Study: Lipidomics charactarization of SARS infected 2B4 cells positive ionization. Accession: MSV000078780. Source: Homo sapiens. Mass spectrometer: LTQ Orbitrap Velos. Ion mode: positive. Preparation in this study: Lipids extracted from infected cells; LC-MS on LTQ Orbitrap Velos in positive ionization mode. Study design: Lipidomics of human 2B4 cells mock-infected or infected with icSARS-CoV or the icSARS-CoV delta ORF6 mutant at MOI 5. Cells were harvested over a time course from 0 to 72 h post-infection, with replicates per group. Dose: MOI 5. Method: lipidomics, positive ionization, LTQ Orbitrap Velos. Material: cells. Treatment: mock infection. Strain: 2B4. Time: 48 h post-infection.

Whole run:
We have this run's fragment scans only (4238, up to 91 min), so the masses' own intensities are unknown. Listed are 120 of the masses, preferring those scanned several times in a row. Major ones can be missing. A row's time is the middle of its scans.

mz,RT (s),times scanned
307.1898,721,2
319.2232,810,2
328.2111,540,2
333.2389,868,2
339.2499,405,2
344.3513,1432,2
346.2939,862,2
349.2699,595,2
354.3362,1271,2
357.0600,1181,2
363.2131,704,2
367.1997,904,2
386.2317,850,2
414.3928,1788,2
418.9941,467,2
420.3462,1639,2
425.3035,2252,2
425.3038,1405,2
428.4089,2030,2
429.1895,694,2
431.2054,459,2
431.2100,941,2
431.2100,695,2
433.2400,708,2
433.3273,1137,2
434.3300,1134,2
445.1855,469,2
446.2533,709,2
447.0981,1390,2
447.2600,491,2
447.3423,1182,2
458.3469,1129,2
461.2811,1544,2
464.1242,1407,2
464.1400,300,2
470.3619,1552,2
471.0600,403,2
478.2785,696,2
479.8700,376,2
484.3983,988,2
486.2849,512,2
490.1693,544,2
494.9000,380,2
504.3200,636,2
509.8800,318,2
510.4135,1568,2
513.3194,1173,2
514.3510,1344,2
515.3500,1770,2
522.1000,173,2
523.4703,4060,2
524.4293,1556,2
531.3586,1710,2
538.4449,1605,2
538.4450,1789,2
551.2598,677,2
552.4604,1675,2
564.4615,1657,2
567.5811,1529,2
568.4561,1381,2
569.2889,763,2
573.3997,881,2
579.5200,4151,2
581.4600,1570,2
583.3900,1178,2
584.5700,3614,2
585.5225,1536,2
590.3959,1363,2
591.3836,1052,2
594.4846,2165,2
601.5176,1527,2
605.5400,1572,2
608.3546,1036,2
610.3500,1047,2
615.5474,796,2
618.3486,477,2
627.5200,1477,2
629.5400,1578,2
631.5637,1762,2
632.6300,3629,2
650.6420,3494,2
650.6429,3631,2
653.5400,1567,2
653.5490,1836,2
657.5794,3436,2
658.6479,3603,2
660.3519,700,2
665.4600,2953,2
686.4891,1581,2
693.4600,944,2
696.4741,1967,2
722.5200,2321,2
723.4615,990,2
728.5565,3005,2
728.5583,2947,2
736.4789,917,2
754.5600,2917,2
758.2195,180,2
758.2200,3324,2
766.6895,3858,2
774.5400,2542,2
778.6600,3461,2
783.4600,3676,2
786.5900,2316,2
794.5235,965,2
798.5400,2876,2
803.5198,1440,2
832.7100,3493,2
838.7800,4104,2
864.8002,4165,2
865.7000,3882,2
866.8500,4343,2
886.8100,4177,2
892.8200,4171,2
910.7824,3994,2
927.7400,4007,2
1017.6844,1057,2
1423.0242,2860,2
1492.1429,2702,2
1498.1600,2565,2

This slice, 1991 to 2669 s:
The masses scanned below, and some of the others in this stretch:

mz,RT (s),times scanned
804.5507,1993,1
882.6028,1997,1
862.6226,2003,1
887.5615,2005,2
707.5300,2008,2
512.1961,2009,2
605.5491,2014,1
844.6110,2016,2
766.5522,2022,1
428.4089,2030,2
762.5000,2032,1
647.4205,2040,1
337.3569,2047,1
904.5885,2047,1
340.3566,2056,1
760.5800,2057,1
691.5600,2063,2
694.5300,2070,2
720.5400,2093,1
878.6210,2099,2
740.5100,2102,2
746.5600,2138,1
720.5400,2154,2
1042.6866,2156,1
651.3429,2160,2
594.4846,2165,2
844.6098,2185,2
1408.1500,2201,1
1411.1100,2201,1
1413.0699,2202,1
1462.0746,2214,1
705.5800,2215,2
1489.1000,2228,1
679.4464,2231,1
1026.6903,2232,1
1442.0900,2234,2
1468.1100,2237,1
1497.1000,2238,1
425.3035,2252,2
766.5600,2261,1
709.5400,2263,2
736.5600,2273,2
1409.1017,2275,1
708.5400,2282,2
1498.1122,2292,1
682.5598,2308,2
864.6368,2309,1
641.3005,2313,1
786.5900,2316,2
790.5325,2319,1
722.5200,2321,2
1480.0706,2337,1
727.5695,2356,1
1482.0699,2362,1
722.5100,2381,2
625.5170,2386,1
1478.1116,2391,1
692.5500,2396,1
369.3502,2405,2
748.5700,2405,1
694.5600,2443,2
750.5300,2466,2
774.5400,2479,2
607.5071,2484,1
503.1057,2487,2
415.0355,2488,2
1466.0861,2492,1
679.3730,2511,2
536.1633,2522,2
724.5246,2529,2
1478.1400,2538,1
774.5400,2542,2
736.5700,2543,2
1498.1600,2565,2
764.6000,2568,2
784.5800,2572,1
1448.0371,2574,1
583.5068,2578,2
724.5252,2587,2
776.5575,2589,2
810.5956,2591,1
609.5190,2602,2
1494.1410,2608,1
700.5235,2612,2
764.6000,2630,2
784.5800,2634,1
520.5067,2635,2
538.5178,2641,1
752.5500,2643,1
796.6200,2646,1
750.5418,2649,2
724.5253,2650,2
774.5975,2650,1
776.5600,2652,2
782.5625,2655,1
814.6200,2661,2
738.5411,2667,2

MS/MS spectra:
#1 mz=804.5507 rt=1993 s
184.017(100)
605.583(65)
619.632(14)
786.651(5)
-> Ion formula probably C46H79NO8P+. This scan alone may not settle the call.

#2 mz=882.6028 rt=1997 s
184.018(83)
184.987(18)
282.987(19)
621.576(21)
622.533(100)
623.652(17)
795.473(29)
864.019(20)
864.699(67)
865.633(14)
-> Ion formula probably C52H85NO8P+. This scan alone may not settle the call.

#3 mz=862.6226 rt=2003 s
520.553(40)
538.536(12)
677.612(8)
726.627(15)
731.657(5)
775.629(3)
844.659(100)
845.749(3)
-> Ion formula probably C46H88NO13+. This scan alone may not settle the call. Much of the strong signal is not assigned to this ion.

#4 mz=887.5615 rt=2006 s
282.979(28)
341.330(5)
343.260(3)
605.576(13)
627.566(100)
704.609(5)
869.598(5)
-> C45H85NaO13P+; most likely C45H85O13P as [M+Na]+. No structure assigned. Likely class: Glycerophospholipids. This scan alone may not settle the call.

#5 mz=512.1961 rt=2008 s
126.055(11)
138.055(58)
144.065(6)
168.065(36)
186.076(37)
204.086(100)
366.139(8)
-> Tentatively globo-H, CC(=O)NC1C(O)OC(CO)C(O)C1OC1OC(CO)C(O)C(O)C1OC1OC(C)C(O)C(O)C1O or a related isomer (C20H35NO15, [M+H-H2O]+). Likely class: Organooxygen compounds.
Chance of each structure for C20H35NO15 [M+H-H2O]+:
globo-H, CC(=O)NC1C(O)OC(CO)C(O)C1OC1OC(CO)C(O)C(O)C1OC1OC(C)C(O)C(O)C1O 27%
Glycan Le-X Trisaccharide, CC(=O)NC1C(O)OC(CO)C(OC2OC(CO)C(O)C(O)C2O)C1OC1OC(C)C(O)C(O)C1O 8%
Glycan Le-A Trisaccharide, CC(=O)NC1C(O)OC(CO)C(OC2OC(C)C(O)C(O)C2O)C1OC1OC(CO)C(O)C(O)C1O 6%
other 59%

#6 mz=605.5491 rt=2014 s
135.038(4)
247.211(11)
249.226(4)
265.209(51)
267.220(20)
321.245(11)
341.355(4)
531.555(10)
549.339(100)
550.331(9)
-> The ion is C39H73O4+. This scan alone may not settle the call. Much of the strong signal is not assigned to this ion.

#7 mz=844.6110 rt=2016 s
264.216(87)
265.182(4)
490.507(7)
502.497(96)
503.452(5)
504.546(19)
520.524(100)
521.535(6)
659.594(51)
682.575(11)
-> The ion is C46H86NO12+. Likely class: Sphingolipids. This scan alone may not settle the call.

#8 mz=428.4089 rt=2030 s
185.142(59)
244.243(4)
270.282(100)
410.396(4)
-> Ion formula probably C26H54NO3+.

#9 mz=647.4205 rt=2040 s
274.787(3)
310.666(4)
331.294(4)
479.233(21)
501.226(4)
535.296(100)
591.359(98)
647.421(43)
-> Ion C30H63O14+; neutral C30H62O14, RDBE 0; structure open.

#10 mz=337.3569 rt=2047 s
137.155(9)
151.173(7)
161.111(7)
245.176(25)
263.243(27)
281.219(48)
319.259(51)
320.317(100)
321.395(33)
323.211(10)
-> Ion formula probably C22H45N2+. Much of the strong signal is not assigned to this ion.

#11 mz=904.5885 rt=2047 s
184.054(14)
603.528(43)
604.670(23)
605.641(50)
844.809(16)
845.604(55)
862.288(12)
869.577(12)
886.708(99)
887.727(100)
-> Ion formula probably C47H87NO13P+. This scan alone may not settle the call.

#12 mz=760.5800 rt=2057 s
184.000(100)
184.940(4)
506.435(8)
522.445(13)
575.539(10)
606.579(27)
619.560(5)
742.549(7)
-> Likely the lipid PC 34:1 (C42H83NO8P, [M]+). This scan alone may not settle the call.

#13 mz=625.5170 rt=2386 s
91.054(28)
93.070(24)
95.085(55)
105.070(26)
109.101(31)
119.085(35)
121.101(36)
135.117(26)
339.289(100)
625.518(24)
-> Peaks explained: 339.289 C21H39O3+, 95.085 C7H11+. The ion is C41H69O4+. Likely class: Glycerolipids.

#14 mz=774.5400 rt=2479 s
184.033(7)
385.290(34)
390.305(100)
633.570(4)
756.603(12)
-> The ion is C45H77NO7P+. Likely class: Glycerophospholipids. This scan alone may not settle the call.

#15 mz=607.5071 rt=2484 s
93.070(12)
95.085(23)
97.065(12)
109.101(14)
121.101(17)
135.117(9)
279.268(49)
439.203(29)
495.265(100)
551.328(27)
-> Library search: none. No formula scored well. Small ions: 121.101 C9H13+, 109.101 C8H13+, 97.065 C6H9O+, 95.085 C7H11+, 93.070 C7H9+.

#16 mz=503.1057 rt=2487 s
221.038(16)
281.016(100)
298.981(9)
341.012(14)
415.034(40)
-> Reads as siloxane background ion.

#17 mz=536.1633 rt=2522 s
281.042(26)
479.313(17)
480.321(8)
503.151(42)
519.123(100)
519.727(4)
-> Reads as siloxane background ion. This scan alone may not settle the call.

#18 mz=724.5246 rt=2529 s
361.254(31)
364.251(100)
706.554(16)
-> The ion is C41H75NO7P+. Likely class: Glycerophospholipids. This scan alone may not settle the call.

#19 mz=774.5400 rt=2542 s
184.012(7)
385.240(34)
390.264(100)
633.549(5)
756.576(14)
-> The ion is C45H77NO7P+. Likely class: Glycerophospholipids. This scan alone may not settle the call.

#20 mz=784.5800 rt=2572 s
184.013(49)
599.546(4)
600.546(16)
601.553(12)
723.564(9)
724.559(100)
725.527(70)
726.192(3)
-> Ion formula probably C44H83NO8P+. This scan alone may not settle the call.

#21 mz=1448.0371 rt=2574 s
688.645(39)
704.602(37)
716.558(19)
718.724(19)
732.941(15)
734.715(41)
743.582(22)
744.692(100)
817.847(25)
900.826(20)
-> Ion formula probably C82H149N2O14P2+. This ion alone may not settle the call. Much of the strong signal is not assigned to this ion.

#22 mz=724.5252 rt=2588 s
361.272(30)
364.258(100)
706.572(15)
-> The ion is C41H75NO7P+. This scan alone may not settle the call.

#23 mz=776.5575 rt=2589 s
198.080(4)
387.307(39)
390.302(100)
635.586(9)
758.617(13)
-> The ion is C45H79NO7P+. This scan alone may not settle the call.

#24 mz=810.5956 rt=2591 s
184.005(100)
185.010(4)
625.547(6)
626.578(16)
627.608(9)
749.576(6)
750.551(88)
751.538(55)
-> Ion formula probably C46H85NO8P+. This scan alone may not settle the call. Much of the strong signal is not assigned to this ion.

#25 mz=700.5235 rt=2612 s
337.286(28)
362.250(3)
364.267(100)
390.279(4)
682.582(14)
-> The ion is C39H75NO7P+. This scan alone may not settle the call.

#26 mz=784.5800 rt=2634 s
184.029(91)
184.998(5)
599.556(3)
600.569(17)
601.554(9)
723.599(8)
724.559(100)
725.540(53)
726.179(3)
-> Ion formula probably C44H83NO8P+. This scan alone may not settle the call.

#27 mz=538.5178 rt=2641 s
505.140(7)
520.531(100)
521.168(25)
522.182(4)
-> The ion is C34H68NO3+. This scan alone may not settle the call. Much of the strong signal is not assigned to this ion.

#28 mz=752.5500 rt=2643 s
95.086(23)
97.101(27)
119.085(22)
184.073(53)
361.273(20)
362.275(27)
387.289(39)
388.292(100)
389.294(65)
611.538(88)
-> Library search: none. No formula scored well. Small ions: 119.085 C9H11+, 97.101 C7H13+, 95.086 C7H11+.

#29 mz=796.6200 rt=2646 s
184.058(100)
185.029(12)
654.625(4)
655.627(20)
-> Ion formula probably C46H87NO7P+.

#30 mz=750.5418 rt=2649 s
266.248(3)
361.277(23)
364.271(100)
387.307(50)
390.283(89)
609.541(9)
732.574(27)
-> Ion formula probably C43H77NO7P+. This scan alone may not settle the call.

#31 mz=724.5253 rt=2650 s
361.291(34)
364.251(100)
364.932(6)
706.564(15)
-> Ion formula probably C41H75NO7P+.

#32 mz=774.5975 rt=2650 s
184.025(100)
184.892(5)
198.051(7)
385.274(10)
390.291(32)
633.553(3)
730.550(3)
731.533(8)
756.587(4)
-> Ion formula probably C43H85NO8P+. This scan alone may not settle the call.

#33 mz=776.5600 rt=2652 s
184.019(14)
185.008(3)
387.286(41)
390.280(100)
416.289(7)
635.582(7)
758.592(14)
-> Ion formula probably C45H79NO7P+. This scan alone may not settle the call.

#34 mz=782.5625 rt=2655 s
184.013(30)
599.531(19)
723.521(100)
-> Ion formula probably C42H82NNaO8P+. This scan alone may not settle the call.

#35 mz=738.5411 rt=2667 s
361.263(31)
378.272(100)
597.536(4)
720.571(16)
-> The ion is C42H77NO7P+. Much of the strong signal is not assigned to this ion.

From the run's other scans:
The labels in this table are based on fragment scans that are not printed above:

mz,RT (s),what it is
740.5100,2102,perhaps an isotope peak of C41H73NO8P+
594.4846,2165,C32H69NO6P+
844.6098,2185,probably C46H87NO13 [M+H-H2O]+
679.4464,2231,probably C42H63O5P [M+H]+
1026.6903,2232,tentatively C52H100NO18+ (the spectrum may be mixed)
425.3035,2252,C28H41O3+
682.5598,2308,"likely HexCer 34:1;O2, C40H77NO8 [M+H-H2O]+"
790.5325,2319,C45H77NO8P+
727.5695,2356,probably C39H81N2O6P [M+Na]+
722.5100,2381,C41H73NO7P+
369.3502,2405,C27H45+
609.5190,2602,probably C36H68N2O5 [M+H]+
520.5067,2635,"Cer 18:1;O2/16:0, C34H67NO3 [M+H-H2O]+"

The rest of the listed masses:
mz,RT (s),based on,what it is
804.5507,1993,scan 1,tentatively C46H79NO8P+
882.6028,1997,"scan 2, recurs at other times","tentatively C52H85NO8P+ (perhaps background, or a peak's tail)"
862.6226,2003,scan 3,tentatively C46H88NO13+ (the spectrum may be mixed)
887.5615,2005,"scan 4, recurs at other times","probably C45H85O13P [M+Na]+ (perhaps background, or a peak's tail)"
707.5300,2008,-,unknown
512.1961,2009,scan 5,"tentatively globo-H or an isomer, C20H35NO15 [M+H-H2O]+"
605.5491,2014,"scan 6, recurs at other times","probably C39H73O4+ (the spectrum may be mixed) (perhaps background, or a peak's tail)"
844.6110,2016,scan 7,probably C46H86NO12+
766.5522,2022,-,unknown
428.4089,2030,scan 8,tentatively C26H54NO3+
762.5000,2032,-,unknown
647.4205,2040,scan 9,C30H63O14+
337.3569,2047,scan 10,tentatively C22H45N2+ (the spectrum may be mixed)
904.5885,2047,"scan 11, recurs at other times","tentatively C47H87NO13P+ (perhaps background, or a peak's tail)"
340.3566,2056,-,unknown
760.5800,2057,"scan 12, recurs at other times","likely PC 34:1, C42H83NO8P [M]+ (perhaps background, or a peak's tail)"
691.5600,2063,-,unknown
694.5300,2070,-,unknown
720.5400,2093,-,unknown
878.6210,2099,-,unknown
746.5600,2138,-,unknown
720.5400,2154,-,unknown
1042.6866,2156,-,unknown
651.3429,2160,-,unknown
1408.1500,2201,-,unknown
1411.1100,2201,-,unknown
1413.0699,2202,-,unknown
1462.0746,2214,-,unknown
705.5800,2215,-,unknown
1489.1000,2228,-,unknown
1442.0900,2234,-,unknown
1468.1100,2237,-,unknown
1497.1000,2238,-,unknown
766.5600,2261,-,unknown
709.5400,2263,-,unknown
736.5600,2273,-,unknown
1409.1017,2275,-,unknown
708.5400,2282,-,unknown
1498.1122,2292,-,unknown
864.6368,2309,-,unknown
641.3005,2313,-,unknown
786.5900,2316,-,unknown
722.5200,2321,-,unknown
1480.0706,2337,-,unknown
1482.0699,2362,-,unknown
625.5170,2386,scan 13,C41H69O4+
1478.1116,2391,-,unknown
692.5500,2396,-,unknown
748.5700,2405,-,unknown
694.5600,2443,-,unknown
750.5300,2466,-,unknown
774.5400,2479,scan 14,probably C45H77NO7P+
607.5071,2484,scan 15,unknown
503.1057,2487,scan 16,probably a siloxane background ion
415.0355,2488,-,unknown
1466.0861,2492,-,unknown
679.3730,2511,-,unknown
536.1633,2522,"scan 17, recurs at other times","probably a siloxane background ion (perhaps background, or a peak's tail)"
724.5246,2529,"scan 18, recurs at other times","probably C41H75NO7P+ (perhaps background, or a peak's tail)"
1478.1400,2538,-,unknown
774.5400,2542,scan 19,probably C45H77NO7P+
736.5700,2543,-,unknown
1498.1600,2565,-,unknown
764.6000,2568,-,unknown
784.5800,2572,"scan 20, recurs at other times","tentatively C44H83NO8P+ (perhaps background, or a peak's tail)"
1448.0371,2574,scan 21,tentatively C82H149N2O14P2+ (the spectrum may be mixed)
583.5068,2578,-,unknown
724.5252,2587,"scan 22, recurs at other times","probably C41H75NO7P+ (perhaps background, or a peak's tail)"
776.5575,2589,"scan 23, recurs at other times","probably C45H79NO7P+ (perhaps background, or a peak's tail)"
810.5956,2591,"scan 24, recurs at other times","tentatively C46H85NO8P+ (the spectrum may be mixed) (perhaps background, or a peak's tail)"
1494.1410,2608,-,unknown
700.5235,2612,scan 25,probably C39H75NO7P+
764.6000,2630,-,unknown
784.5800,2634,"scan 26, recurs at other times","tentatively C44H83NO8P+ (perhaps background, or a peak's tail)"
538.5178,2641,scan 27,probably C34H68NO3+ (the spectrum may be mixed)
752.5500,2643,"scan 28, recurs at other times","unknown (perhaps background, or a peak's tail)"
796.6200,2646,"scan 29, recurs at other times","tentatively C46H87NO7P+ (perhaps background, or a peak's tail)"
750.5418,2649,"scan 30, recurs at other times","tentatively C43H77NO7P+ (perhaps background, or a peak's tail)"
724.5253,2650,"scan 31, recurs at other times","tentatively C41H75NO7P+ (perhaps background, or a peak's tail)"
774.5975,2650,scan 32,tentatively C43H85NO8P+
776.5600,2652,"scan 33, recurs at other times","tentatively C45H79NO7P+ (perhaps background, or a peak's tail)"
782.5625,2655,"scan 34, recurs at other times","tentatively C42H82NNaO8P+ (perhaps background, or a peak's tail)"
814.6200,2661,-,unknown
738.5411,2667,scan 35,probably C42H77NO7P+ (the spectrum may be mixed)